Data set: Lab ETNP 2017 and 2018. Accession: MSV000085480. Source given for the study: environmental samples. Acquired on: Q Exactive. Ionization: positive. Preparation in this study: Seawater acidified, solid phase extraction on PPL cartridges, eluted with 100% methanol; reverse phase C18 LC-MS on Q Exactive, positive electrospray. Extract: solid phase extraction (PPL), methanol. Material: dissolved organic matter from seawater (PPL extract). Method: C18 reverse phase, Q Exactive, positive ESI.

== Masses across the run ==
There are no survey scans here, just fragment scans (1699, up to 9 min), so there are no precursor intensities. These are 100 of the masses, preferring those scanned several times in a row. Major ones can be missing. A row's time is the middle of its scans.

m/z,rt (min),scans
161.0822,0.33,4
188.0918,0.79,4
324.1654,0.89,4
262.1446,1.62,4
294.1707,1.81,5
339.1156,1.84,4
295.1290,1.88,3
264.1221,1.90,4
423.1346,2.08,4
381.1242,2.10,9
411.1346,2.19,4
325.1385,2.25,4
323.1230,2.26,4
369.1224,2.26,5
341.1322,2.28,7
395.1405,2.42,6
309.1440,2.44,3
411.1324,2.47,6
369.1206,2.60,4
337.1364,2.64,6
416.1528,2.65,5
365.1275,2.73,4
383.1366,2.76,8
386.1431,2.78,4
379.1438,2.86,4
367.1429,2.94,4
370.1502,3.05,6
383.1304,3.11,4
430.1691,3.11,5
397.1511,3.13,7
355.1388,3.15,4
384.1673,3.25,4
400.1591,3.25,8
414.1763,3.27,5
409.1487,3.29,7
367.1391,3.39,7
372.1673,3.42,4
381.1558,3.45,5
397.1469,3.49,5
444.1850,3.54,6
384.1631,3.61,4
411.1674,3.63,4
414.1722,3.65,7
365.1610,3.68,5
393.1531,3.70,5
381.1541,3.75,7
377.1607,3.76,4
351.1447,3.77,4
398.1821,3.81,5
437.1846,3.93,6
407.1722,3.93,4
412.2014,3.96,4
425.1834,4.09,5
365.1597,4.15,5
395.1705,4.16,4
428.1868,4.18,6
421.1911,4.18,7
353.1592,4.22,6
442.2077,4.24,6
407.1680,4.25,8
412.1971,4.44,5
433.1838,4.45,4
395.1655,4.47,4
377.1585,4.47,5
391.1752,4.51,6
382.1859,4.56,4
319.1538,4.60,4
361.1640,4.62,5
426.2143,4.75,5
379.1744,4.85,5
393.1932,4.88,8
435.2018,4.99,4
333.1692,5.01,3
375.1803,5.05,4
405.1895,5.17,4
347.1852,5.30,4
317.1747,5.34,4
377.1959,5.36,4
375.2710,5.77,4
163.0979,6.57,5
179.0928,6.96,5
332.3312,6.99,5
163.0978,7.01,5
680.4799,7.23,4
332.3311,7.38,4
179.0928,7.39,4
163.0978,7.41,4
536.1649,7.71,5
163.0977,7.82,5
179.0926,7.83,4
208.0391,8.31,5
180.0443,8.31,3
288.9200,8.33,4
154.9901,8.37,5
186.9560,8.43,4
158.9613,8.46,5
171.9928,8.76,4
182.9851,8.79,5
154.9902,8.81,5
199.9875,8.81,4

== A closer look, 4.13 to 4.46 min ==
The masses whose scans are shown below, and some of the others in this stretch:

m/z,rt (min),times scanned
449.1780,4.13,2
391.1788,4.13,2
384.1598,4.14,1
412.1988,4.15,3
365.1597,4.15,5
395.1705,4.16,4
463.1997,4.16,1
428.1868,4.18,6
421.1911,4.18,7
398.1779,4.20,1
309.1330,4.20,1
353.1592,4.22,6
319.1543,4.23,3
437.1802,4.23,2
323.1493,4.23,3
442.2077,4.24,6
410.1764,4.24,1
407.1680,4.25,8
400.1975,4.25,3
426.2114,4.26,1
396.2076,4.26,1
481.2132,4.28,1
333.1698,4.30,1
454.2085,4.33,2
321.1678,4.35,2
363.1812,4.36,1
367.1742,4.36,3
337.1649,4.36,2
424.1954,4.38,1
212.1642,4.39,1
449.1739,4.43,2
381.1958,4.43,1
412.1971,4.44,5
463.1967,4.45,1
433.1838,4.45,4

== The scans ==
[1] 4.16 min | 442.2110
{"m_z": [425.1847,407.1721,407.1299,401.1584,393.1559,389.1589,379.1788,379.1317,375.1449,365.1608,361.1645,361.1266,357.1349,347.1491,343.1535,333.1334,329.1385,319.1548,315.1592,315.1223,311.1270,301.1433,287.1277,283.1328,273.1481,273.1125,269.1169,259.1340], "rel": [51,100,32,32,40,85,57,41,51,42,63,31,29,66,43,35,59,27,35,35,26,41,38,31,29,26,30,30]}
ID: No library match. No formula scored well. Losses from the precursor: NH3 to 425.1847.

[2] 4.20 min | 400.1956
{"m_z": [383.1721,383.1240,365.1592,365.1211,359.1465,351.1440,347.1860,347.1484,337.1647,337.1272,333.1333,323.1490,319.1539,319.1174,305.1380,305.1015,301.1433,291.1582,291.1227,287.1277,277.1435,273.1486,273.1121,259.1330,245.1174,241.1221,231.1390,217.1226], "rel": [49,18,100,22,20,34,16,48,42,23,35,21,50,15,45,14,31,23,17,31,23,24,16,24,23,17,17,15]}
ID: Likely formula C19H26O8 ([M+NH4]+, ion C19H30NO8+). (p = 0.97).
Fragment ions: 383.1721 C19H27O8+ (NH3 lost) | 365.1592 C19H25O7+ (H2O + NH3 lost) | 351.1440 C18H23O7+ | 347.1484 C19H23O6+ (2 H2O + NH3 lost) | 337.1647 C18H25O6+ (CH5NO2 lost) | 337.1272 C17H21O7+ | 333.1333 C18H21O6+ | 323.1490 C17H23O6+ (C2H7NO2 lost) | 319.1539 C18H23O5+ | 319.1174 C17H19O6+ | 305.1380 C17H21O5+ | 305.1015 C16H17O6+ | 301.1433 C18H21O4+ | 291.1582 C17H23O4+ (C2H7NO4 lost) | 291.1227 C16H19O5+ | 287.1277 C17H19O4+ | 277.1435 C16H21O4+ (C3H9NO4 lost) | 273.1486 C17H21O3+ | 273.1121 C16H17O4+ | 259.1330 C16H19O3+ | 241.1221 C16H17O2+ | 231.1390 C15H19O2+ (C4H11NO6 lost) | 217.1226 C14H17O2+ (C5H13NO6 lost)

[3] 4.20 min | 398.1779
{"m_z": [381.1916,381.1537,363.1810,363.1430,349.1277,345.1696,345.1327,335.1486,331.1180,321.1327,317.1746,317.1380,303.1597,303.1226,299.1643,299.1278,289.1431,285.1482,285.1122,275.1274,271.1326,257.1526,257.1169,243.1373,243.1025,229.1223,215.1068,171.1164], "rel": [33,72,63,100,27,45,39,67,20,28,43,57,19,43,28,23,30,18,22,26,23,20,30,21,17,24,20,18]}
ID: Likely formula C19H24O8 ([M+NH4]+, ion C19H28NO8+). (p = 0.97).
Fragment ions: 381.1537 C19H25O8+ (NH3 lost) | 363.1430 C19H23O7+ (H2O + NH3 lost) | 349.1277 C18H21O7+ | 345.1327 C19H21O6+ (2 H2O + NH3 lost) | 335.1486 C18H23O6+ (CH5NO2 lost) | 331.1180 C18H19O6+ | 321.1327 C17H21O6+ (C2H7NO2 lost) | 317.1380 C18H21O5+ | 303.1597 C18H23O4+ (CH5NO4 lost) | 303.1226 C17H19O5+ | 299.1278 C18H19O4+ | 289.1431 C17H21O4+ (C2H7NO4 lost) | 285.1482 C18H21O3+ | 285.1122 C17H17O4+ | 275.1274 C16H19O4+ (C3H9NO4 lost) | 271.1326 C17H19O3+ | 257.1526 C17H21O2+ (C2H7NO6 lost) | 257.1169 C16H17O3+ | 243.1373 C16H19O2+ (C3H9NO6 lost) | 229.1223 C15H17O2+ (C4H11NO6 lost) | 215.1068 C14H15O2+ (C5H13NO6 lost) | 171.1164 C13H15+

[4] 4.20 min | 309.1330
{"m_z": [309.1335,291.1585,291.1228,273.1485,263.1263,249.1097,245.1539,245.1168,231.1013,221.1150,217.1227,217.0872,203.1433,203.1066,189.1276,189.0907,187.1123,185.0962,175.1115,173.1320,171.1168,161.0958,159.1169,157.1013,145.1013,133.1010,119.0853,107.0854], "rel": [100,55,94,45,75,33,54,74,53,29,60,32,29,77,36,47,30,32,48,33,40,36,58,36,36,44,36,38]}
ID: Likely formula C16H20O6 ([M+H]+, ion C16H21O6+). (p = 0.94).
Fragment ions: 309.1335 precursor | 291.1228 C16H19O5+ (H2O lost) | 245.1168 C15H17O3+ (CH2O2 + H2O lost) | 231.1013 C14H15O3+ (C2H6O3 lost) | 217.1227 C14H17O2+ (C2H4O4 lost) | 203.1433 C14H19O+ (C2H2O5 lost) | 203.1066 C13H15O2+ (C3H6O4 lost) | 189.1276 C13H17O+ (C3H4O5 lost) | 189.0907 C12H13O2+ (C4H8O4 lost) | 187.1123 C13H15O+ (C3H6O5 lost) | 185.0962 C13H13O+ (C3H8O5 lost) | 175.1115 C12H15O+ (C4H6O5 lost) | 173.1320 C13H17+ (C3H4O6 lost) | 171.1168 C13H15+ (C3H6O6 lost) | 161.0958 C11H13O+ (C5H8O5 lost) | 159.1169 C12H15+ (C4H6O6 lost) | 157.1013 C12H13+ (C4H8O6 lost) | 145.1013 C11H13+ (C5H8O6 lost) | 133.1010 C10H13+ (C6H8O6 lost) | 119.0853 C9H11+ (C7H10O6 lost) | 107.0854 C8H11+

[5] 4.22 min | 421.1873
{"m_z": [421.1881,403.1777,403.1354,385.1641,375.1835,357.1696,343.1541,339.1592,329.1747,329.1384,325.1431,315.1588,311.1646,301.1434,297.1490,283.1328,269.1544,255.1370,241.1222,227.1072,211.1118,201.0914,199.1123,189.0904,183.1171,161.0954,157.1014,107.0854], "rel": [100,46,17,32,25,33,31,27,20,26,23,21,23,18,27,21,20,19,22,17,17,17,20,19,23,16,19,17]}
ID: Likely formula C22H28O8 ([M+H]+, ion C22H29O8+). A better scan would help confirm this. (p = 0.87).
Fragment ions: 421.1881 precursor | 385.1641 C22H25O6+ (2 H2O lost) | 357.1696 C21H25O5+ (CH2O2 + H2O lost) | 343.1541 C20H23O5+ (C2H6O3 lost) | 339.1592 C21H23O4+ | 329.1747 C20H25O4+ (C2H4O4 lost) | 329.1384 C19H21O5+ (C3H8O3 lost) | 325.1431 C20H21O4+ | 315.1588 C19H23O4+ (C3H6O4 lost) | 311.1646 C20H23O3+ (C2H6O5 lost) | 301.1434 C18H21O4+ (C4H8O4 lost) | 297.1490 C19H21O3+ (C3H8O5 lost) | 283.1328 C18H19O3+ (C4H10O5 lost) | 269.1544 C18H21O2+ (C4H8O6 lost) | 255.1370 C17H19O2+ (C5H10O6 lost) | 241.1222 C16H17O2+ (C6H12O6 lost) | 227.1072 C15H15O2+ (C7H14O6 lost) | 211.1118 C15H15O+ | 201.0914 C13H13O2+ | 199.1123 C14H15O+ | 189.0904 C12H13O2+ | 183.1171 C14H15+ | 161.0954 C11H13O+ | 157.1014 C12H13+ | 107.0854 C8H11+

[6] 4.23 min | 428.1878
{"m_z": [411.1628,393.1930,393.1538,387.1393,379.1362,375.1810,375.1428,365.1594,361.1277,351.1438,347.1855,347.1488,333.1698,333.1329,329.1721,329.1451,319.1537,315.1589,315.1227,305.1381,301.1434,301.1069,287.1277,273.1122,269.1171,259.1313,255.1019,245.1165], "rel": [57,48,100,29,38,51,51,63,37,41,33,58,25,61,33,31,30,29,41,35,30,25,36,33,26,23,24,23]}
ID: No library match. No formula scored well. Losses from the precursor: NH3 to 411.1628.

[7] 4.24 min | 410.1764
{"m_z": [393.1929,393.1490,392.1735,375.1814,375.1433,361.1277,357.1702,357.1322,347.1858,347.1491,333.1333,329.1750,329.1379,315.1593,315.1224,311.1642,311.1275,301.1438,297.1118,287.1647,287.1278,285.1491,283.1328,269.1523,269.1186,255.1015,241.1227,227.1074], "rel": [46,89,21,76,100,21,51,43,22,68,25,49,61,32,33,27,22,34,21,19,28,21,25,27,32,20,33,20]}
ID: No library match. No formula scored well. Losses from the precursor: NH3 to 393.1490.

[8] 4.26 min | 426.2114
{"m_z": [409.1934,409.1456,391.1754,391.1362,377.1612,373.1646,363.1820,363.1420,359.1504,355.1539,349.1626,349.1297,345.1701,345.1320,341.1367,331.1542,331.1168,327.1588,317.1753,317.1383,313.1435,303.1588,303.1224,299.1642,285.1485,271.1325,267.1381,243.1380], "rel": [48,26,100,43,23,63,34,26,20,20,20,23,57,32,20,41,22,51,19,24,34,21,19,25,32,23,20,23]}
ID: Likely formula C21H28O8 ([M+NH4]+, ion C21H32NO8+). (p = 0.96).
Fragment ions: 391.1754 C21H27O7+ (H2O + NH3 lost) | 377.1612 C20H25O7+ | 373.1646 C21H25O6+ (2 H2O + NH3 lost) | 363.1820 C20H27O6+ (CH5NO2 lost) | 363.1420 C19H23O7+ | 359.1504 C20H23O6+ | 355.1539 C21H23O5+ | 349.1297 C18H21O7+ | 345.1701 C20H25O5+ | 345.1320 C19H21O6+ | 341.1367 C20H21O5+ | 331.1542 C19H23O5+ | 331.1168 C18H19O6+ | 327.1588 C20H23O4+ | 317.1753 C19H25O4+ (C2H7NO4 lost) | 317.1383 C18H21O5+ | 313.1435 C19H21O4+ | 303.1588 C18H23O4+ (C3H9NO4 lost) | 299.1642 C19H23O3+ | 285.1485 C18H21O3+ | 267.1381 C18H19O2+ | 243.1380 C16H19O2+ (C5H13NO6 lost)

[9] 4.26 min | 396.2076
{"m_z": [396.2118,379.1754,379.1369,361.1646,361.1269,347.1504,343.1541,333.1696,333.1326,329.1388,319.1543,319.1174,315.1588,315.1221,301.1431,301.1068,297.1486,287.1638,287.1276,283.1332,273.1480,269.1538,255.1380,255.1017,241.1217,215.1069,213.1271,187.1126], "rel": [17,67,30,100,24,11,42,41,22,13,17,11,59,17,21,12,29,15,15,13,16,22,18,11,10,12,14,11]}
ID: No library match. No formula scored well.

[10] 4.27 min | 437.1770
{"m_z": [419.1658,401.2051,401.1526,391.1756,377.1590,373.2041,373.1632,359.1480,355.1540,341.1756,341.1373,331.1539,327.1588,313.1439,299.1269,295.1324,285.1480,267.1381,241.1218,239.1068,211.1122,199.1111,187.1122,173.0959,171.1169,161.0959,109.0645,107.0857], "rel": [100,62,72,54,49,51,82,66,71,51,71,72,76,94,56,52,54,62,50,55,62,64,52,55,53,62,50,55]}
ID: Likely formula C22H28O9 ([M+H]+, ion C22H29O9+). (p = 0.85).
Fragment ions: 391.1756 C21H27O7+ (CH2O2 lost) | 377.1590 C20H25O7+ (C2H4O2 lost) | 373.1632 C21H25O6+ (CH2O2 + H2O lost) | 359.1480 C20H23O6+ (C2H6O3 lost) | 355.1540 C21H23O5+ | 341.1756 C21H25O4+ (CH4O5 lost) | 341.1373 C20H21O5+ | 331.1539 C19H23O5+ (C3H6O4 lost) | 327.1588 C20H23O4+ (C2H6O5 lost) | 313.1439 C19H21O4+ (C3H8O5 lost) | 299.1269 C18H19O4+ (C4H10O5 lost) | 295.1324 C19H19O3+ | 285.1480 C18H21O3+ (C4H8O6 lost) | 267.1381 C18H19O2+ (C4H10O7 lost) | 241.1218 C16H17O2+ (C6H12O7 lost) | 239.1068 C16H15O2+ (C6H14O7 lost) | 211.1122 C15H15O+ | 199.1111 C14H15O+ | 187.1122 C13H15O+ | 173.0959 C12H13O+ | 171.1169 C13H15+ | 161.0959 C11H13O+ | 109.0645 C7H9O+ | 107.0857 C8H11+

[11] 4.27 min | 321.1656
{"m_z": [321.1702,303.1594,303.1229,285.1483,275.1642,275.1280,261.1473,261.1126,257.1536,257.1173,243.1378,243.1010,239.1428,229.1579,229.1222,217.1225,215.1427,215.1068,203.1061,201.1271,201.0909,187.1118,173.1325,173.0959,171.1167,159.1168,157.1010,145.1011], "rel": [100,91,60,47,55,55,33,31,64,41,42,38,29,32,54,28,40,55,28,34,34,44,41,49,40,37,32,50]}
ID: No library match. No formula scored well. Low-mass fragments fit 171.1167 C13H15+, 159.1168 C12H15+, 157.1010 C12H13+, 145.1011 C11H13+.

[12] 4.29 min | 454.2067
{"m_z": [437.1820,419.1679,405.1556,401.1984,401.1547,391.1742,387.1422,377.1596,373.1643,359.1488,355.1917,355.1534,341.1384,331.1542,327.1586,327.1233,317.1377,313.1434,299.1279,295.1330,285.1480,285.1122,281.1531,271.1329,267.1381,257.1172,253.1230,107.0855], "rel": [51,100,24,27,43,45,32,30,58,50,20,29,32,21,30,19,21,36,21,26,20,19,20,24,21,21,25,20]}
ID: Likely formula C22H28O9 ([M+NH4]+, ion C22H32NO9+). (p = 0.96).
Fragment ions: 437.1820 C22H29O9+ (NH3 lost) | 419.1679 C22H27O8+ (H2O + NH3 lost) | 405.1556 C21H25O8+ | 391.1742 C21H27O7+ (CH5NO2 lost) | 387.1422 C21H23O7+ | 377.1596 C20H25O7+ (C2H7NO2 lost) | 373.1643 C21H25O6+ | 359.1488 C20H23O6+ | 355.1534 C21H23O5+ | 341.1384 C20H21O5+ | 331.1542 C19H23O5+ (C3H9NO4 lost) | 327.1586 C20H23O4+ | 327.1233 C19H19O5+ | 317.1377 C18H21O5+ (C4H11NO4 lost) | 313.1434 C19H21O4+ | 295.1330 C19H19O3+ | 285.1480 C18H21O3+ (C4H11NO6 lost) | 281.1531 C19H21O2+ | 271.1329 C17H19O3+ (C5H13NO6 lost) | 257.1172 C16H17O3+ (C6H15NO6 lost) | 107.0855 C8H11+

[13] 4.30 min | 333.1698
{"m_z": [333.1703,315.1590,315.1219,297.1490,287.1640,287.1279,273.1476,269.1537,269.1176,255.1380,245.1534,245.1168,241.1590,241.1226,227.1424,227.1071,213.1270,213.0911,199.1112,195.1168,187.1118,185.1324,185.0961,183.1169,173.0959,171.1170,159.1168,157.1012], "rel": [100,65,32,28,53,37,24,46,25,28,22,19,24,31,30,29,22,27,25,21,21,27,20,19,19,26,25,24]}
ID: Composition C19H25O5+; not identified further. (p = 1.00).
Fragment ions: 333.1703 precursor | 315.1590 C19H23O4+ (H2O lost) | 297.1490 C19H21O3+ (2 H2O lost) | 287.1640 C18H23O3+ (CH2O2 lost) | 287.1279 C17H19O4+ (C2H6O lost) | 273.1476 C17H21O3+ (C2H4O2 lost) | 269.1537 C18H21O2+ (CH2O2 + H2O lost) | 269.1176 C17H17O3+ | 255.1380 C17H19O2+ (C2H6O3 lost) | 245.1534 C16H21O2+ (C3H4O3 lost) | 245.1168 C15H17O3+ (C4H8O2 lost) | 241.1590 C17H21O+ (C2H4O4 lost) | 241.1226 C16H17O2+ (C3H8O3 lost) | 227.1424 C16H19O+ (C3H6O4 lost) | 227.1071 C15H15O2+ (C4H10O3 lost) | 213.1270 C15H17O+ (C4H8O4 lost) | 213.0911 C14H13O2+ (C5H12O3 lost) | 199.1112 C14H15O+ (C5H10O4 lost) | 195.1168 C15H15+ (C4H10O5 lost) | 187.1118 C13H15O+ (C6H10O4 lost) | 185.1324 C14H17+ (C5H8O5 lost) | 185.0961 C13H13O+ (C6H12O4 lost) | 183.1169 C14H15+ (C5H10O5 lost) | 173.0959 C12H13O+ (C7H12O4 lost) | 171.1170 C13H15+ (C6H10O5 lost) | 159.1168 C12H15+ (C7H10O5 lost) | 157.1012 C12H13+ (C7H12O5 lost)

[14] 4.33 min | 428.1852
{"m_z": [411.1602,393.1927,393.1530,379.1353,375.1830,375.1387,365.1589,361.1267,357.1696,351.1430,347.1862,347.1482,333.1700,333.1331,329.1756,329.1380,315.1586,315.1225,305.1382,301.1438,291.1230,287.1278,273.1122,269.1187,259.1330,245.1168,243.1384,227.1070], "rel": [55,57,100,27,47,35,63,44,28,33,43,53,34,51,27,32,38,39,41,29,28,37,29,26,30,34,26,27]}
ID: Likely metal adduct ion. (p = 0.55)

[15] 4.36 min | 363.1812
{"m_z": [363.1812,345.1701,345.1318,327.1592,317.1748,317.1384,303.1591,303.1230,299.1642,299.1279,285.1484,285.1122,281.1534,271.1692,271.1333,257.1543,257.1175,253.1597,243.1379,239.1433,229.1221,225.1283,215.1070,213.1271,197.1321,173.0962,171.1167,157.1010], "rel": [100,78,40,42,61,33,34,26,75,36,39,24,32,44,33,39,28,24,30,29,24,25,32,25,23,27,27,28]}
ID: Likely formula C20H26O6 ([M+H]+, ion C20H27O6+). (p = 0.90).
Fragment ions: 363.1812 precursor | 345.1701 C20H25O5+ (H2O lost) | 327.1592 C20H23O4+ (2 H2O lost) | 317.1748 C19H25O4+ (CH2O2 lost) | 317.1384 C18H21O5+ (C2H6O lost) | 303.1591 C18H23O4+ (C2H4O2 lost) | 303.1230 C17H19O5+ (C3H8O lost) | 299.1642 C19H23O3+ (CH2O2 + H2O lost) | 299.1279 C18H19O4+ | 285.1484 C18H21O3+ (C2H6O3 lost) | 285.1122 C17H17O4+ | 281.1534 C19H21O2+ | 271.1692 C18H23O2+ (C2H4O4 lost) | 271.1333 C17H19O3+ (C3H8O3 lost) | 257.1543 C17H21O2+ (C3H6O4 lost) | 257.1175 C16H17O3+ (C4H10O3 lost) | 253.1597 C18H21O+ (C2H6O5 lost) | 243.1379 C16H19O2+ (C4H8O4 lost) | 239.1433 C17H19O+ (C3H8O5 lost) | 229.1221 C15H17O2+ (C5H10O4 lost) | 225.1283 C16H17O+ (C4H10O5 lost) | 215.1070 C14H15O2+ (C6H12O4 lost) | 213.1271 C15H17O+ (C5H10O5 lost) | 197.1321 C15H17+ (C5H10O6 lost) | 173.0962 C12H13O+ (C8H14O5 lost) | 171.1167 C13H15+ (C7H12O6 lost) | 157.1010 C12H13+

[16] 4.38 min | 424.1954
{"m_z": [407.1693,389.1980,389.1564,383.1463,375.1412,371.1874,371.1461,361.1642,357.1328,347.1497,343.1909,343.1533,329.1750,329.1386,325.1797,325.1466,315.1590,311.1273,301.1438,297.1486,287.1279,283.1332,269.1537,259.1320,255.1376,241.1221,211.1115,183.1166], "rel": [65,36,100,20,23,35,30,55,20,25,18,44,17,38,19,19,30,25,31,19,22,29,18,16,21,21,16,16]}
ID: Likely formula C21H26O8 ([M+NH4]+, ion C21H30NO8+). (p = 0.94).
Fragment ions: 407.1693 C21H27O8+ (NH3 lost) | 361.1642 C20H25O6+ (CH5NO2 lost) | 357.1328 C20H21O6+ | 347.1497 C19H23O6+ (C2H7NO2 lost) | 343.1533 C20H23O5+ | 329.1750 C20H25O4+ (CH5NO4 lost) | 329.1386 C19H21O5+ | 315.1590 C19H23O4+ (C2H7NO4 lost) | 311.1273 C19H19O4+ | 301.1438 C18H21O4+ (C3H9NO4 lost) | 297.1486 C19H21O3+ | 287.1279 C17H19O4+ (C4H11NO4 lost) | 283.1332 C18H19O3+ | 269.1537 C18H21O2+ (C3H9NO6 lost) | 259.1320 C16H19O3+ (C5H11NO5 lost) | 255.1376 C17H19O2+ (C4H11NO6 lost) | 241.1221 C16H17O2+ (C5H13NO6 lost) | 211.1115 C15H15O+ | 183.1166 C14H15+

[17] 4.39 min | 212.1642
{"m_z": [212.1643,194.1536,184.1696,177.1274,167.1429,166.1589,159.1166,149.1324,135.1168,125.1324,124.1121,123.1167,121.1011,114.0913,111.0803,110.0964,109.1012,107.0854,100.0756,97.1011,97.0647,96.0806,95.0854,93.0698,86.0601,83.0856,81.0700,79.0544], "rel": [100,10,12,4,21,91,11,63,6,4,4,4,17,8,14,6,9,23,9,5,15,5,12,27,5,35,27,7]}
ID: Composition C12H22NO2+; not identified further. (p = 1.00).
Fragment ions: 212.1643 precursor | 194.1536 C12H20NO+ (H2O lost) | 184.1696 C11H22NO+ (CO lost) | 177.1274 C12H17O+ (H2O + NH3 lost) | 167.1429 C11H19O+ (CH3NO lost) | 166.1589 C11H20N+ (CH2O2 lost) | 159.1166 C12H15+ (2 H2O + NH3 lost) | 149.1324 C11H17+ (CH5NO2 lost) | 135.1168 C10H15+ (C2H7NO2 lost) | 125.1324 C9H17+ (C3H5NO2 lost) | 124.1121 C8H14N+ (C4H8O2 lost) | 123.1167 C9H15+ (C3H7NO2 lost) | 121.1011 C9H13+ (C3H9NO2 lost) | 114.0913 C6H12NO+ (C6H10O lost) | 111.0803 C7H11O+ (C5H11NO lost) | 110.0964 C7H12N+ (C5H10O2 lost) | 109.1012 C8H13+ (C4H9NO2 lost) | 107.0854 C8H11+ (C4H11NO2 lost) | 100.0756 C5H10NO+ (C7H12O lost) | 97.1011 C7H13+ (C5H9NO2 lost) | 97.0647 C6H9O+ (C6H13NO lost) | 96.0806 C6H10N+ (C6H12O2 lost) | 95.0854 C7H11+ (C5H11NO2 lost) | 93.0698 C7H9+ (C5H13NO2 lost) | 86.0601 C4H8NO+ (C8H14O lost) | 83.0856 C6H11+ (C6H11NO2 lost) | 81.0700 C6H9+ (C6H13NO2 lost) | 79.0544 C6H7+ (C6H15NO2 lost)

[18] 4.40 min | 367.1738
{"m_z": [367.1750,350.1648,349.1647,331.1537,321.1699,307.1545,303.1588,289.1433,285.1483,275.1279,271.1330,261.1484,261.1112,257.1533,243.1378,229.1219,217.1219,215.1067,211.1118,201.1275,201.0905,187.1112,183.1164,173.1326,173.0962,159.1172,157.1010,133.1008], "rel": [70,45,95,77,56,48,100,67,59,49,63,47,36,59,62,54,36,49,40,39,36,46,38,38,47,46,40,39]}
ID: Composition C19H27O7+; not identified further. (p = 1.00).
Fragment ions: 367.1750 precursor | 349.1647 C19H25O6+ (H2O lost) | 331.1537 C19H23O5+ (2 H2O lost) | 321.1699 C18H25O5+ (CH2O2 lost) | 307.1545 C17H23O5+ (C2H4O2 lost) | 303.1588 C18H23O4+ (CH2O2 + H2O lost) | 289.1433 C17H21O4+ (C2H6O3 lost) | 285.1483 C18H21O3+ | 275.1279 C16H19O4+ (C3H8O3 lost) | 271.1330 C17H19O3+ | 261.1484 C16H21O3+ (C3H6O4 lost) | 261.1112 C15H17O4+ (C4H10O3 lost) | 257.1533 C17H21O2+ (C2H6O5 lost) | 243.1378 C16H19O2+ (C3H8O5 lost) | 229.1219 C15H17O2+ (C4H10O5 lost) | 217.1219 C14H17O2+ (C5H10O5 lost) | 215.1067 C14H15O2+ (C5H12O5 lost) | 201.1275 C14H17O+ (C5H10O6 lost) | 201.0905 C13H13O2+ (C6H14O5 lost) | 187.1112 C13H15O+ (C6H12O6 lost) | 183.1164 C14H15+ (C5H12O7 lost) | 173.1326 C13H17+ (C6H10O7 lost) | 173.0962 C12H13O+ (C7H14O6 lost) | 159.1172 C12H15+ | 157.1010 C12H13+ | 133.1008 C10H13+

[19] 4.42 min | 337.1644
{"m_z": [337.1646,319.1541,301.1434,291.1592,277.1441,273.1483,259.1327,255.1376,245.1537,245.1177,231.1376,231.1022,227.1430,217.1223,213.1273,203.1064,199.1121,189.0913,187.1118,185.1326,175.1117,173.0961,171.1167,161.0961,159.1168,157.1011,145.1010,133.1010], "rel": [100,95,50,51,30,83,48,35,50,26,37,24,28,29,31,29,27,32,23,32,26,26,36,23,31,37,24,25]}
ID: Composition C18H25O6+; not identified further. (p = 1.00).
Fragment ions: 337.1646 precursor | 319.1541 C18H23O5+ (H2O lost) | 301.1434 C18H21O4+ (2 H2O lost) | 291.1592 C17H23O4+ (CH2O2 lost) | 277.1441 C16H21O4+ (C2H4O2 lost) | 273.1483 C17H21O3+ (CH2O2 + H2O lost) | 259.1327 C16H19O3+ (C2H6O3 lost) | 255.1376 C17H19O2+ | 245.1537 C16H21O2+ (C2H4O4 lost) | 245.1177 C15H17O3+ (C3H8O3 lost) | 231.1376 C15H19O2+ (C3H6O4 lost) | 231.1022 C14H15O3+ (C4H10O3 lost) | 227.1430 C16H19O+ (C2H6O5 lost) | 217.1223 C14H17O2+ (C4H8O4 lost) | 213.1273 C15H17O+ (C3H8O5 lost) | 203.1064 C13H15O2+ (C5H10O4 lost) | 199.1121 C14H15O+ (C4H10O5 lost) | 189.0913 C12H13O2+ (C6H12O4 lost) | 187.1118 C13H15O+ (C5H10O5 lost) | 185.1326 C14H17+ (C4H8O6 lost) | 175.1117 C12H15O+ (C6H10O5 lost) | 173.0961 C12H13O+ (C6H12O5 lost) | 171.1167 C13H15+ (C5H10O6 lost) | 161.0961 C11H13O+ (C7H12O5 lost) | 159.1168 C12H15+ (C6H10O6 lost) | 157.1011 C12H13+ (C6H12O6 lost) | 145.1010 C11H13+ (C7H12O6 lost) | 133.1010 C10H13+

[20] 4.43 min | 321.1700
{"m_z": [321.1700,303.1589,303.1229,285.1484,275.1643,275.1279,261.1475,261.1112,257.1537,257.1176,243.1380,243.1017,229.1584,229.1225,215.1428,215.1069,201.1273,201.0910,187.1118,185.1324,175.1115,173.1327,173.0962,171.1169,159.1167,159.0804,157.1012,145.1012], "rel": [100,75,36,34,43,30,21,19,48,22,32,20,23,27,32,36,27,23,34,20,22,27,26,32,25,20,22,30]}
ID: Composition C18H25O5+; not identified further. (p = 1.00).
Fragment ions: 321.1700 precursor | 303.1589 C18H23O4+ (H2O lost) | 285.1484 C18H21O3+ (2 H2O lost) | 275.1643 C17H23O3+ (CH2O2 lost) | 275.1279 C16H19O4+ (C2H6O lost) | 261.1475 C16H21O3+ (C2H4O2 lost) | 261.1112 C15H17O4+ (C3H8O lost) | 257.1537 C17H21O2+ (CH2O2 + H2O lost) | 257.1176 C16H17O3+ | 243.1380 C16H19O2+ (C2H6O3 lost) | 243.1017 C15H15O3+ | 229.1584 C16H21O+ (C2H4O4 lost) | 229.1225 C15H17O2+ (C3H8O3 lost) | 215.1428 C15H19O+ (C3H6O4 lost) | 215.1069 C14H15O2+ (C4H10O3 lost) | 201.1273 C14H17O+ (C4H8O4 lost) | 201.0910 C13H13O2+ (C5H12O3 lost) | 187.1118 C13H15O+ (C5H10O4 lost) | 185.1324 C14H17+ (C4H8O5 lost) | 175.1115 C12H15O+ (C6H10O4 lost) | 173.1327 C13H17+ (C5H8O5 lost) | 173.0962 C12H13O+ (C6H12O4 lost) | 171.1169 C13H15+ (C5H10O5 lost) | 159.1167 C12H15+ (C6H10O5 lost) | 159.0804 C11H11O+ (C7H14O4 lost) | 157.1012 C12H13+ (C6H12O5 lost) | 145.1012 C11H13+ (C7H12O5 lost)

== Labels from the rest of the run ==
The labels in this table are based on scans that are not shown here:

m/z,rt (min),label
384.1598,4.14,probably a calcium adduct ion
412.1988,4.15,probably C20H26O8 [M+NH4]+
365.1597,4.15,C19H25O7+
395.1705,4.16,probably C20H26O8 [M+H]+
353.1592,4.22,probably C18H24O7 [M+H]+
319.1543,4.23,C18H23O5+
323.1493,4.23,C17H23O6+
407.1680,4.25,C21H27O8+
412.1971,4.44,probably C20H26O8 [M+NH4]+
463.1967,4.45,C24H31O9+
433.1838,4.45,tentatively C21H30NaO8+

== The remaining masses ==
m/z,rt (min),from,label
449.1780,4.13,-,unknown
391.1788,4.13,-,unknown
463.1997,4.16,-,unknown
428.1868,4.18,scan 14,probably a metal adduct ion
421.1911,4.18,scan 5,probably C22H28O8 [M+H]+
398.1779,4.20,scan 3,probably C19H24O8 [M+NH4]+
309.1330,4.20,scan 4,probably C16H20O6 [M+H]+
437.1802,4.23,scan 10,probably C22H28O9 [M+H]+
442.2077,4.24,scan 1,unknown
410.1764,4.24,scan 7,unknown
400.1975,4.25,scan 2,probably C19H26O8 [M+NH4]+
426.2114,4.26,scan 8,probably C21H28O8 [M+NH4]+
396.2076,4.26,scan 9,unknown
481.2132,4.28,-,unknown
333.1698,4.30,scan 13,C19H25O5+
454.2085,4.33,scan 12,probably C22H28O9 [M+NH4]+
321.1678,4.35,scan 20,C18H25O5+
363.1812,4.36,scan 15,probably C20H26O6 [M+H]+
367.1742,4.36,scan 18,C19H27O7+
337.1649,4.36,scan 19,C18H25O6+
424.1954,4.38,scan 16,probably C21H26O8 [M+NH4]+
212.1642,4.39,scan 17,C12H22NO2+
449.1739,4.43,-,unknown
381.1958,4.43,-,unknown